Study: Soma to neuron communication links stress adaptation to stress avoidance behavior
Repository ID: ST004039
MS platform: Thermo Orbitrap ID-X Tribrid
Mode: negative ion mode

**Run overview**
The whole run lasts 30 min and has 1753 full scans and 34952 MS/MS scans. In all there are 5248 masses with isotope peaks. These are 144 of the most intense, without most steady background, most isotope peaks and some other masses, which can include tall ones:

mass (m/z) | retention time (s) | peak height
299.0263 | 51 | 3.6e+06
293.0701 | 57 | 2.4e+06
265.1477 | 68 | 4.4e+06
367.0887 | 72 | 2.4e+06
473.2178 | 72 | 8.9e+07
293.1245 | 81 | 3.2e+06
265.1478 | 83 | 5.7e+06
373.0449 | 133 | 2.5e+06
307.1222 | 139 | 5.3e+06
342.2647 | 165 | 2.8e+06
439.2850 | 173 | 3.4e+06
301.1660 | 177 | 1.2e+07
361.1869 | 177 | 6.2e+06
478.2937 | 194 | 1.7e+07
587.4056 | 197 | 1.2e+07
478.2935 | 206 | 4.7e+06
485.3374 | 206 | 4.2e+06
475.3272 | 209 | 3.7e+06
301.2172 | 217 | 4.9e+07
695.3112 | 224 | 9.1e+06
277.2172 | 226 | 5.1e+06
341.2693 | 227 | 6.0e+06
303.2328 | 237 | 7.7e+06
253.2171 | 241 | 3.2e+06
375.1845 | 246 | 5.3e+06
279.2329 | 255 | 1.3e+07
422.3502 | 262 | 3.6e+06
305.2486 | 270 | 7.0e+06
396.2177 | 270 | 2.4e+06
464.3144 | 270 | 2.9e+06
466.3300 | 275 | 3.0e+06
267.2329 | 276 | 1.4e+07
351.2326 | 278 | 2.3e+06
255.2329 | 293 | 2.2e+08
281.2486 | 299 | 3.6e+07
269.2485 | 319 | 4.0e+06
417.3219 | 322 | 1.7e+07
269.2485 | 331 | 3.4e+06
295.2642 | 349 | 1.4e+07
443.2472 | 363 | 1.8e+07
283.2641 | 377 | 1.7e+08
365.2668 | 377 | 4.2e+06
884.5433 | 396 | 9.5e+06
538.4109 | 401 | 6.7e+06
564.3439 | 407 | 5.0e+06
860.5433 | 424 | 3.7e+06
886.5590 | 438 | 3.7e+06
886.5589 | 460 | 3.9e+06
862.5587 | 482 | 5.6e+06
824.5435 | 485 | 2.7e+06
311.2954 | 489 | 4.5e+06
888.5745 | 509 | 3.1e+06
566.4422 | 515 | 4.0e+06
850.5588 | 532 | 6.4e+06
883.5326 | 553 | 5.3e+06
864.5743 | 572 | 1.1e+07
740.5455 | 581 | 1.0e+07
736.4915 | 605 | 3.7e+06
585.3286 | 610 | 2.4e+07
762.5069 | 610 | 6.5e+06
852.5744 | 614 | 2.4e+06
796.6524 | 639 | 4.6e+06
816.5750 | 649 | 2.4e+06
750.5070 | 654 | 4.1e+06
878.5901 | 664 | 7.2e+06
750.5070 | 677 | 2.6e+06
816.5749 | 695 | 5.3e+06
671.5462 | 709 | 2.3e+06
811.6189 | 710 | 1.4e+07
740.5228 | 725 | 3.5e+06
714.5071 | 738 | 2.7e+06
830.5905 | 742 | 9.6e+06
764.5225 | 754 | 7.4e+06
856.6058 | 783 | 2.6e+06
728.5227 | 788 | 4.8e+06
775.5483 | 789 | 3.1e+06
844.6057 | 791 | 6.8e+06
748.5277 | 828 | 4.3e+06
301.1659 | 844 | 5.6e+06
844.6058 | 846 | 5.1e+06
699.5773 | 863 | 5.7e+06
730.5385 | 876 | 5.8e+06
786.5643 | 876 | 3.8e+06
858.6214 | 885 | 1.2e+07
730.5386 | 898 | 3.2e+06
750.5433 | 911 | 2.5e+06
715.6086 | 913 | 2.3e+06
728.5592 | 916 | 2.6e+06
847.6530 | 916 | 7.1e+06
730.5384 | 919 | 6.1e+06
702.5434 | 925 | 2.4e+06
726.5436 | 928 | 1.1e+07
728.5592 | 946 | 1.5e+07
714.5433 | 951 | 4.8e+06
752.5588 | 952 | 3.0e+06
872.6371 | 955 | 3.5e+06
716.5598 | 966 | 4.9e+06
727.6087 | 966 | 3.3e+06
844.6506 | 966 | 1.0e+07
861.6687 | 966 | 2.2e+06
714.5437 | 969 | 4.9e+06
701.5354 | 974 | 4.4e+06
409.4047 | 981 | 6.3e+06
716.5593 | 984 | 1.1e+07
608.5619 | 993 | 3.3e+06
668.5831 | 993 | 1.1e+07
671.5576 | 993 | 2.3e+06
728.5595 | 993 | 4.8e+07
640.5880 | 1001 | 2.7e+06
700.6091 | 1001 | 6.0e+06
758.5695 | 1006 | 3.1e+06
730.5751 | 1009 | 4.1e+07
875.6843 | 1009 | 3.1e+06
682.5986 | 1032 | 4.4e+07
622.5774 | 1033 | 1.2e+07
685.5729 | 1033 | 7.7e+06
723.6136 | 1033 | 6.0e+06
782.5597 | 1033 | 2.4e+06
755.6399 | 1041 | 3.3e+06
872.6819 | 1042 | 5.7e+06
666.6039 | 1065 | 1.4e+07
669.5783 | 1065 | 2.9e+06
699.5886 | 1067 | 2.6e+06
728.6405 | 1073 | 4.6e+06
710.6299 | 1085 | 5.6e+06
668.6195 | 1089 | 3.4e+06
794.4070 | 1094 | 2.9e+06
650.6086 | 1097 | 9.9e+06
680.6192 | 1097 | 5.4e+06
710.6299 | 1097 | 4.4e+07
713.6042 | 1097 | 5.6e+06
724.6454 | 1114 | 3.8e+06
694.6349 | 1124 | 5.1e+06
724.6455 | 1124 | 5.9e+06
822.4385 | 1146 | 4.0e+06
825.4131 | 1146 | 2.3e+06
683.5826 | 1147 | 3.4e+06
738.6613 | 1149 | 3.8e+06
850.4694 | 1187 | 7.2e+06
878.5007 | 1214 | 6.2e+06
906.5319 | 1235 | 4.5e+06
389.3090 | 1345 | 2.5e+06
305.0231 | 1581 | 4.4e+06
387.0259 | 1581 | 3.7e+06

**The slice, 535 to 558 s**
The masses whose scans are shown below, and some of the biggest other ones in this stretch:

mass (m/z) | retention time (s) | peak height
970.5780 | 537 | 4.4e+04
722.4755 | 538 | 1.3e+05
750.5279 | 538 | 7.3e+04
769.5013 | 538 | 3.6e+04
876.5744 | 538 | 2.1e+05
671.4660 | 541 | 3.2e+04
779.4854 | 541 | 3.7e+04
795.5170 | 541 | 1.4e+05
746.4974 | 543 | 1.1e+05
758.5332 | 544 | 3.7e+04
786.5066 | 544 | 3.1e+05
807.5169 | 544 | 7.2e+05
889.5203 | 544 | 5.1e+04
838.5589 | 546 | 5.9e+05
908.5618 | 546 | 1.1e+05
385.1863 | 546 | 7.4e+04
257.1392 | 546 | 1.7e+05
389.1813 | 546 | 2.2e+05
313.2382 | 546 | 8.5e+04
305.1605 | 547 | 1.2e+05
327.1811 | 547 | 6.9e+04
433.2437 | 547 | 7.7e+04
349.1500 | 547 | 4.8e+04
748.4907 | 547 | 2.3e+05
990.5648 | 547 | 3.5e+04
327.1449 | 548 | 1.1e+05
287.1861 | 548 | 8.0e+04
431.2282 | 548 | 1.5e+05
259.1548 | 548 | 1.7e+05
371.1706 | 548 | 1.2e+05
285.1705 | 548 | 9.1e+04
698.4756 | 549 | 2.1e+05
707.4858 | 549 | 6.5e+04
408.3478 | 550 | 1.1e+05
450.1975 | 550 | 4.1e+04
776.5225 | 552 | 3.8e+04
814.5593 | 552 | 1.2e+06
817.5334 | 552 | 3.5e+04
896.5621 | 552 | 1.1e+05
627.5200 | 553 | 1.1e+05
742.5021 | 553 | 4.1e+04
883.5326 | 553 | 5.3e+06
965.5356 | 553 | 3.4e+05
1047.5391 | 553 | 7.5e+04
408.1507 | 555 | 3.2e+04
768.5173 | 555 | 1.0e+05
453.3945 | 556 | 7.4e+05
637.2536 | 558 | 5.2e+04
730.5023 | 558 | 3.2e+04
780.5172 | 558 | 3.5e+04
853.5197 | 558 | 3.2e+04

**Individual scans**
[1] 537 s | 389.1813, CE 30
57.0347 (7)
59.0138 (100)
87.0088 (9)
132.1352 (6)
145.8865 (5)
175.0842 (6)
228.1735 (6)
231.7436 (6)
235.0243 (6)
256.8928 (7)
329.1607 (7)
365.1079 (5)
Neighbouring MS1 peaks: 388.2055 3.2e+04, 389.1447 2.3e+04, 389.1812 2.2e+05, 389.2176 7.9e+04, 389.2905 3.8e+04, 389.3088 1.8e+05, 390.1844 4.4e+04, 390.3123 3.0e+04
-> Peaks explained: 329.1607 C16H25O7-, 87.0088 C3H3O3-, 59.0138 C2H3O2-, 57.0347 C3H5O-. Composition C18H29O9-; not identified further.

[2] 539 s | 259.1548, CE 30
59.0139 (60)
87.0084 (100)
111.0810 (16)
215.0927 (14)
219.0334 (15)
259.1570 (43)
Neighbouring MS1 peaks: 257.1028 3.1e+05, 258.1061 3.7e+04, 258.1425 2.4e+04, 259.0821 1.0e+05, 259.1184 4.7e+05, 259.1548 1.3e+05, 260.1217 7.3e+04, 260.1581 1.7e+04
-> Peaks explained: 87.0084 C3H3O3-, 59.0139 C2H3O2-. Composition C13H23O5-; not identified further.

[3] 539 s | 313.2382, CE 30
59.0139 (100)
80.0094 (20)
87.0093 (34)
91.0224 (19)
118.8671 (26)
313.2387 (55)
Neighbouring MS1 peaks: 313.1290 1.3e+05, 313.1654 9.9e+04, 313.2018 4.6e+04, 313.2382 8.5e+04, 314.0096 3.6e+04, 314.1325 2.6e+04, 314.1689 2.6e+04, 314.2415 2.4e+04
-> Composition C18H33O4-; not identified further.

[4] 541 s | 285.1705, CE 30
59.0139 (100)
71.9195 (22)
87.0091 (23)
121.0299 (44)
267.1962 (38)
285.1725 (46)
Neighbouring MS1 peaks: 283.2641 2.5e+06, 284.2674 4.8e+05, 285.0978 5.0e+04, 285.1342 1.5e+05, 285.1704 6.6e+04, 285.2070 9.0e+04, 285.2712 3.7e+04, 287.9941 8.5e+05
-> Composition C15H25O5-; not identified further.

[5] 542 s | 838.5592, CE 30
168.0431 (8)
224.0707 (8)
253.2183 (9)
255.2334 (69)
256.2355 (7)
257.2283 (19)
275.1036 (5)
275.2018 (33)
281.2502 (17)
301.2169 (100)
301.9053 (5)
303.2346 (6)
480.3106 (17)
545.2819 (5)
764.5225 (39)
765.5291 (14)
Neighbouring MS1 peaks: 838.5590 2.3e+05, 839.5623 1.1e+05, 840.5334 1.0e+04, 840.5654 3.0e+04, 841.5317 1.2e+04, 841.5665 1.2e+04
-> Assigned product ions: 764.5225 C43H75NO8P-, 301.2169 C20H29O2-, 275.2018 C18H27O2-, 255.2334 C16H31O2-. Level 3: PC 16:0_20:5 | C44H78NO8P | [M+CH3COO]-.

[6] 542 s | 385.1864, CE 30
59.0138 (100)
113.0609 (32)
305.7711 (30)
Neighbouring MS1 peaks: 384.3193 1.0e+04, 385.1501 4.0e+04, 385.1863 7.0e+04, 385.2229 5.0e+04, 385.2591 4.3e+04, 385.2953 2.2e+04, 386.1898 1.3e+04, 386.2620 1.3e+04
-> Assigned ions: 113.0609 C6H9O2-, 59.0138 C2H3O2-. Tentative composition C19H29O8-. The spectrum may be mixed.

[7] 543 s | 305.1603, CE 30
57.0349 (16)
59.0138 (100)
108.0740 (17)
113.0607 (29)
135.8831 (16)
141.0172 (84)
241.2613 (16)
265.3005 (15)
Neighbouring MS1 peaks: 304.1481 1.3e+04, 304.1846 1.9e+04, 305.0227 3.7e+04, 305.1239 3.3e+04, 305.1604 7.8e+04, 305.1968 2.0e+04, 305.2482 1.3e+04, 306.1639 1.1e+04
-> Tentative composition C14H25O7-. This scan alone may not settle the call. Some main peaks are unassigned, so the spectrum may be mixed. The spectrum may be mixed.

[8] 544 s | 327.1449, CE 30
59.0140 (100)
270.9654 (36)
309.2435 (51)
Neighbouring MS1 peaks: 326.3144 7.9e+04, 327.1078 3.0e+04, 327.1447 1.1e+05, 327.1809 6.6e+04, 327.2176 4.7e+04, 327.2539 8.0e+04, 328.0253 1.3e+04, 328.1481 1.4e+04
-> Tentative composition C16H23O7-. This scan alone may not settle the call. The spectrum may be mixed.

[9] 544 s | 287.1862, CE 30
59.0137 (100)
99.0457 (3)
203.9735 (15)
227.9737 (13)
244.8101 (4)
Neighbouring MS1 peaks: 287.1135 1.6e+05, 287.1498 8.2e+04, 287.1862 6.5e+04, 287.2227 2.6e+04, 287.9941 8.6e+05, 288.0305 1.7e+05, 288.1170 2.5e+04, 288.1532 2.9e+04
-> Tentative composition C15H27O5-. Another ion of the same compound would help confirm this. The spectrum may be mixed.

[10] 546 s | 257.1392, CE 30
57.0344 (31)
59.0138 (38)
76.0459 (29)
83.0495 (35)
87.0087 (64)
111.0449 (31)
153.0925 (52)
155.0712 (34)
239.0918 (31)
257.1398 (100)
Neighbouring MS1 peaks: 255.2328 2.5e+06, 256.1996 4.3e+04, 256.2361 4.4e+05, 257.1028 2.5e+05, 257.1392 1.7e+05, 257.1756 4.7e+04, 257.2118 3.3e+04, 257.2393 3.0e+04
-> Fragments: 153.0925 C9H13O2-, 87.0087 C3H3O3-. Composition C13H21O5-; not identified further.

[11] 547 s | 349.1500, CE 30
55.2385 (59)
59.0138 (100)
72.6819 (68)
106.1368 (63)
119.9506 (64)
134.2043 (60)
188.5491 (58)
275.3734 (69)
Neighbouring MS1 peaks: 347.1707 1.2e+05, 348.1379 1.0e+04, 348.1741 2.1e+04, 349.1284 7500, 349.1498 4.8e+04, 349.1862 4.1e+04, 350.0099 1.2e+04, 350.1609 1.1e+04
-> Tentative composition C15H25O9-. This scan alone may not settle the call. Some main peaks are unassigned, so the spectrum may be mixed.

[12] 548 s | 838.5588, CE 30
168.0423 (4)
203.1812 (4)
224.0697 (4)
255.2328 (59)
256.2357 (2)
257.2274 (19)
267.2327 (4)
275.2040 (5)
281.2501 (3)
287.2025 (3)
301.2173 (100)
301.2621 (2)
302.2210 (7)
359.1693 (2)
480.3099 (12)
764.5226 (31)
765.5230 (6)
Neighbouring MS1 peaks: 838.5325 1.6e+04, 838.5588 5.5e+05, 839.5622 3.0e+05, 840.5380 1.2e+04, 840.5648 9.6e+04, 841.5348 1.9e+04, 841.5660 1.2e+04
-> Assigned ions: 764.5226 C43H75NO8P-, 480.3099 C23H47NO7P-, 301.2173 C20H29O2-, 257.2274 C19H29-, 255.2328 C16H31O2-, 203.1812 C15H23-. Level 3: PC 16:0_20:5 | C44H78NO8P | [M+CH3COO]-. Double-bond positions are not determined.

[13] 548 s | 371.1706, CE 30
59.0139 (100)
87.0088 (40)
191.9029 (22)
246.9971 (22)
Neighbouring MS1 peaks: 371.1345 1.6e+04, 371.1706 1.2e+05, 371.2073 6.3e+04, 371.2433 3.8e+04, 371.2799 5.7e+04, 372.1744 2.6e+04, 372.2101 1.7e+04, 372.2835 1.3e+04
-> Peaks explained: 87.0088 C3H3O3-, 59.0139 C2H3O2-. Composition C18H27O8-; not identified further.

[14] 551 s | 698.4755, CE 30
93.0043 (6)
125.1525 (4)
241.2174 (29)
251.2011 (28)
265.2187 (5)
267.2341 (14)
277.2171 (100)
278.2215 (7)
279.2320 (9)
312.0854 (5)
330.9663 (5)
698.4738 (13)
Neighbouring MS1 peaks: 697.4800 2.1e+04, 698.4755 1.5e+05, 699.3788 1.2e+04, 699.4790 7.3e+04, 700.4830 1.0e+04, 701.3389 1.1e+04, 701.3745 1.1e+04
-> Likely formula C38H70NO8P ([M-H]-, ion C38H69NO8P-).

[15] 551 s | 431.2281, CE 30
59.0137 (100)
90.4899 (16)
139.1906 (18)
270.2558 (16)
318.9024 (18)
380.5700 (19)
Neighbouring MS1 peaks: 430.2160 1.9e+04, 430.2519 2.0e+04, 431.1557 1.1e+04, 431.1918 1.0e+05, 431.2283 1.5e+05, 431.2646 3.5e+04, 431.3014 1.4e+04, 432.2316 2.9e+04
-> Composition C21H35O9-; not identified further. This scan alone may not settle the call. The spectrum may be mixed.

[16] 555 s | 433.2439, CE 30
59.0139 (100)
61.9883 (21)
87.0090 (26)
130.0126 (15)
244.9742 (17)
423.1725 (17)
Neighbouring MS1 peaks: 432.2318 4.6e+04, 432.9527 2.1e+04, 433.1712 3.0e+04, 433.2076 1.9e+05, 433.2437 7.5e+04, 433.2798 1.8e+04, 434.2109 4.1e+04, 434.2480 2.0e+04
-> Peaks explained: 87.0090 C3H3O3-, 59.0139 C2H3O2-. Tentative composition C21H37O9-. The spectrum may be mixed.

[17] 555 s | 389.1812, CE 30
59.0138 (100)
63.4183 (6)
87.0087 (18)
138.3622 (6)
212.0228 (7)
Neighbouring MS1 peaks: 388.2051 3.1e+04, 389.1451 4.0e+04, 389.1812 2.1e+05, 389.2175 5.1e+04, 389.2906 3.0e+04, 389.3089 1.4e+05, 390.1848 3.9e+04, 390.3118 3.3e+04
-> Fragments: 87.0087 C3H3O3-, 59.0138 C2H3O2-. Composition C18H29O9-; not identified further. The spectrum may be mixed.

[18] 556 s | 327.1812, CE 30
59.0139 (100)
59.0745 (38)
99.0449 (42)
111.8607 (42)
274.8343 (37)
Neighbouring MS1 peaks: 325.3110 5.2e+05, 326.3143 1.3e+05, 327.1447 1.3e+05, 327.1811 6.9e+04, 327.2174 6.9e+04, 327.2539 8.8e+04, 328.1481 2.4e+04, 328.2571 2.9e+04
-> Assigned ions: 99.0449 C5H7O2-, 59.0139 C2H3O2-. Tentative composition C17H27O6-. The spectrum may be mixed.

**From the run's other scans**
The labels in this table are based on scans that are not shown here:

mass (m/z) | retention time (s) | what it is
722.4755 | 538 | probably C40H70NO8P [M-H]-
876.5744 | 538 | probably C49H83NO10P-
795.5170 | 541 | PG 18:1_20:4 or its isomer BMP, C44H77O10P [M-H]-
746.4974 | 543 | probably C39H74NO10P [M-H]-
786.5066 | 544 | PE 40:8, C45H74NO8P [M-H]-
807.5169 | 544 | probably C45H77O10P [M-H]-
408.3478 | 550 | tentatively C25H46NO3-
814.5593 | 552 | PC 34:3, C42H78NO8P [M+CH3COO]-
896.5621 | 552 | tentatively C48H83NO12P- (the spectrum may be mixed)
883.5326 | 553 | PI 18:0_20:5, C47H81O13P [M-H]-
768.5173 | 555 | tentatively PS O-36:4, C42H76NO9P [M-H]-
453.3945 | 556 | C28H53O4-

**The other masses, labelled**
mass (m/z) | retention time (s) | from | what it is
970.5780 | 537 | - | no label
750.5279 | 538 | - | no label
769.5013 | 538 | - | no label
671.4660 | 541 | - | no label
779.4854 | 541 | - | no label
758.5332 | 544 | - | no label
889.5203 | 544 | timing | probably [M-H+CH3COONa]- of the molecule that gives 807.5169 (C45H77O10P)
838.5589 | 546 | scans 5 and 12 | PC 16:0_20:5, C44H78NO8P [M+CH3COO]-
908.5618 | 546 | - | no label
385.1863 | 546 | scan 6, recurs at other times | tentatively C19H29O8- (the spectrum may be mixed) (perhaps background, or a peak's tail)
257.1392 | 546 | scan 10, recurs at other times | C13H21O5- (perhaps background, or a peak's tail)
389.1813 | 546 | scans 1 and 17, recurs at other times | C18H29O9- (perhaps background, or a peak's tail)
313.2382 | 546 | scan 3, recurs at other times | C18H33O4- (perhaps background, or a peak's tail)
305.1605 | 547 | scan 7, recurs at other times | tentatively C14H25O7- (the spectrum may be mixed) (perhaps background, or a peak's tail)
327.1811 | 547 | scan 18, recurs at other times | tentatively C17H27O6- (the spectrum may be mixed) (perhaps background, or a peak's tail)
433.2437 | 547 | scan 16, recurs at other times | tentatively C21H37O9- (the spectrum may be mixed) (perhaps background, or a peak's tail)
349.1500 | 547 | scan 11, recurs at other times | tentatively C15H25O9- (the spectrum may be mixed) (perhaps background, or a peak's tail)
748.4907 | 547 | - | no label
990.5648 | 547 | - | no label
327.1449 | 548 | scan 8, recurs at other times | tentatively C16H23O7- (the spectrum may be mixed) (perhaps background, or a peak's tail)
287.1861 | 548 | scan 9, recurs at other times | tentatively C15H27O5- (the spectrum may be mixed) (perhaps background, or a peak's tail)
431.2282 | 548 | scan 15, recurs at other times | probably C21H35O9- (the spectrum may be mixed) (perhaps background, or a peak's tail)
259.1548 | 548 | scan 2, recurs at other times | C13H23O5- (perhaps background, or a peak's tail)
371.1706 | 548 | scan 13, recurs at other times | C18H27O8- (perhaps background, or a peak's tail)
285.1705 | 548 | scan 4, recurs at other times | C15H25O5- (perhaps background, or a peak's tail)
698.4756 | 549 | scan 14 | probably C38H70NO8P [M-H]-
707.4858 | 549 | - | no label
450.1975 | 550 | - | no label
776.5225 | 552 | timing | probably [M+Na-2H]- of the molecule that gives 814.5593 (PC 34:3)
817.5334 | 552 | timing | probably [M+NO3]- of the molecule that gives 814.5593 (PC 34:3)
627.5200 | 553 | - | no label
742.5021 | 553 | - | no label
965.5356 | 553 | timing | probably [M-H+CH3COONa]- of the molecule that gives 883.5326 (PI 18:0_20:5)
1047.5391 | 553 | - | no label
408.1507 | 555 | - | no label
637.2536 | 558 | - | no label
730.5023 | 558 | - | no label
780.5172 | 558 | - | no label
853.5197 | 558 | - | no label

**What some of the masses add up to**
- At 544 s, 2 masses probably come from one molecule, C45H77O10P: 807.5169 [M-H]- and 889.5203 [M-H+CH3COONa]-.
- At 552 s, 3 masses probably come from one molecule, PC 34:3 (C42H78NO8P): 814.5593 [M+CH3COO]-, 817.5334 [M+NO3]- and 776.5225 [M+Na-2H]-.
- At 553 s, 2 masses probably come from one molecule, PI 18:0_20:5 (C47H81O13P): 883.5326 [M-H]- and 965.5356 [M-H+CH3COONa]-.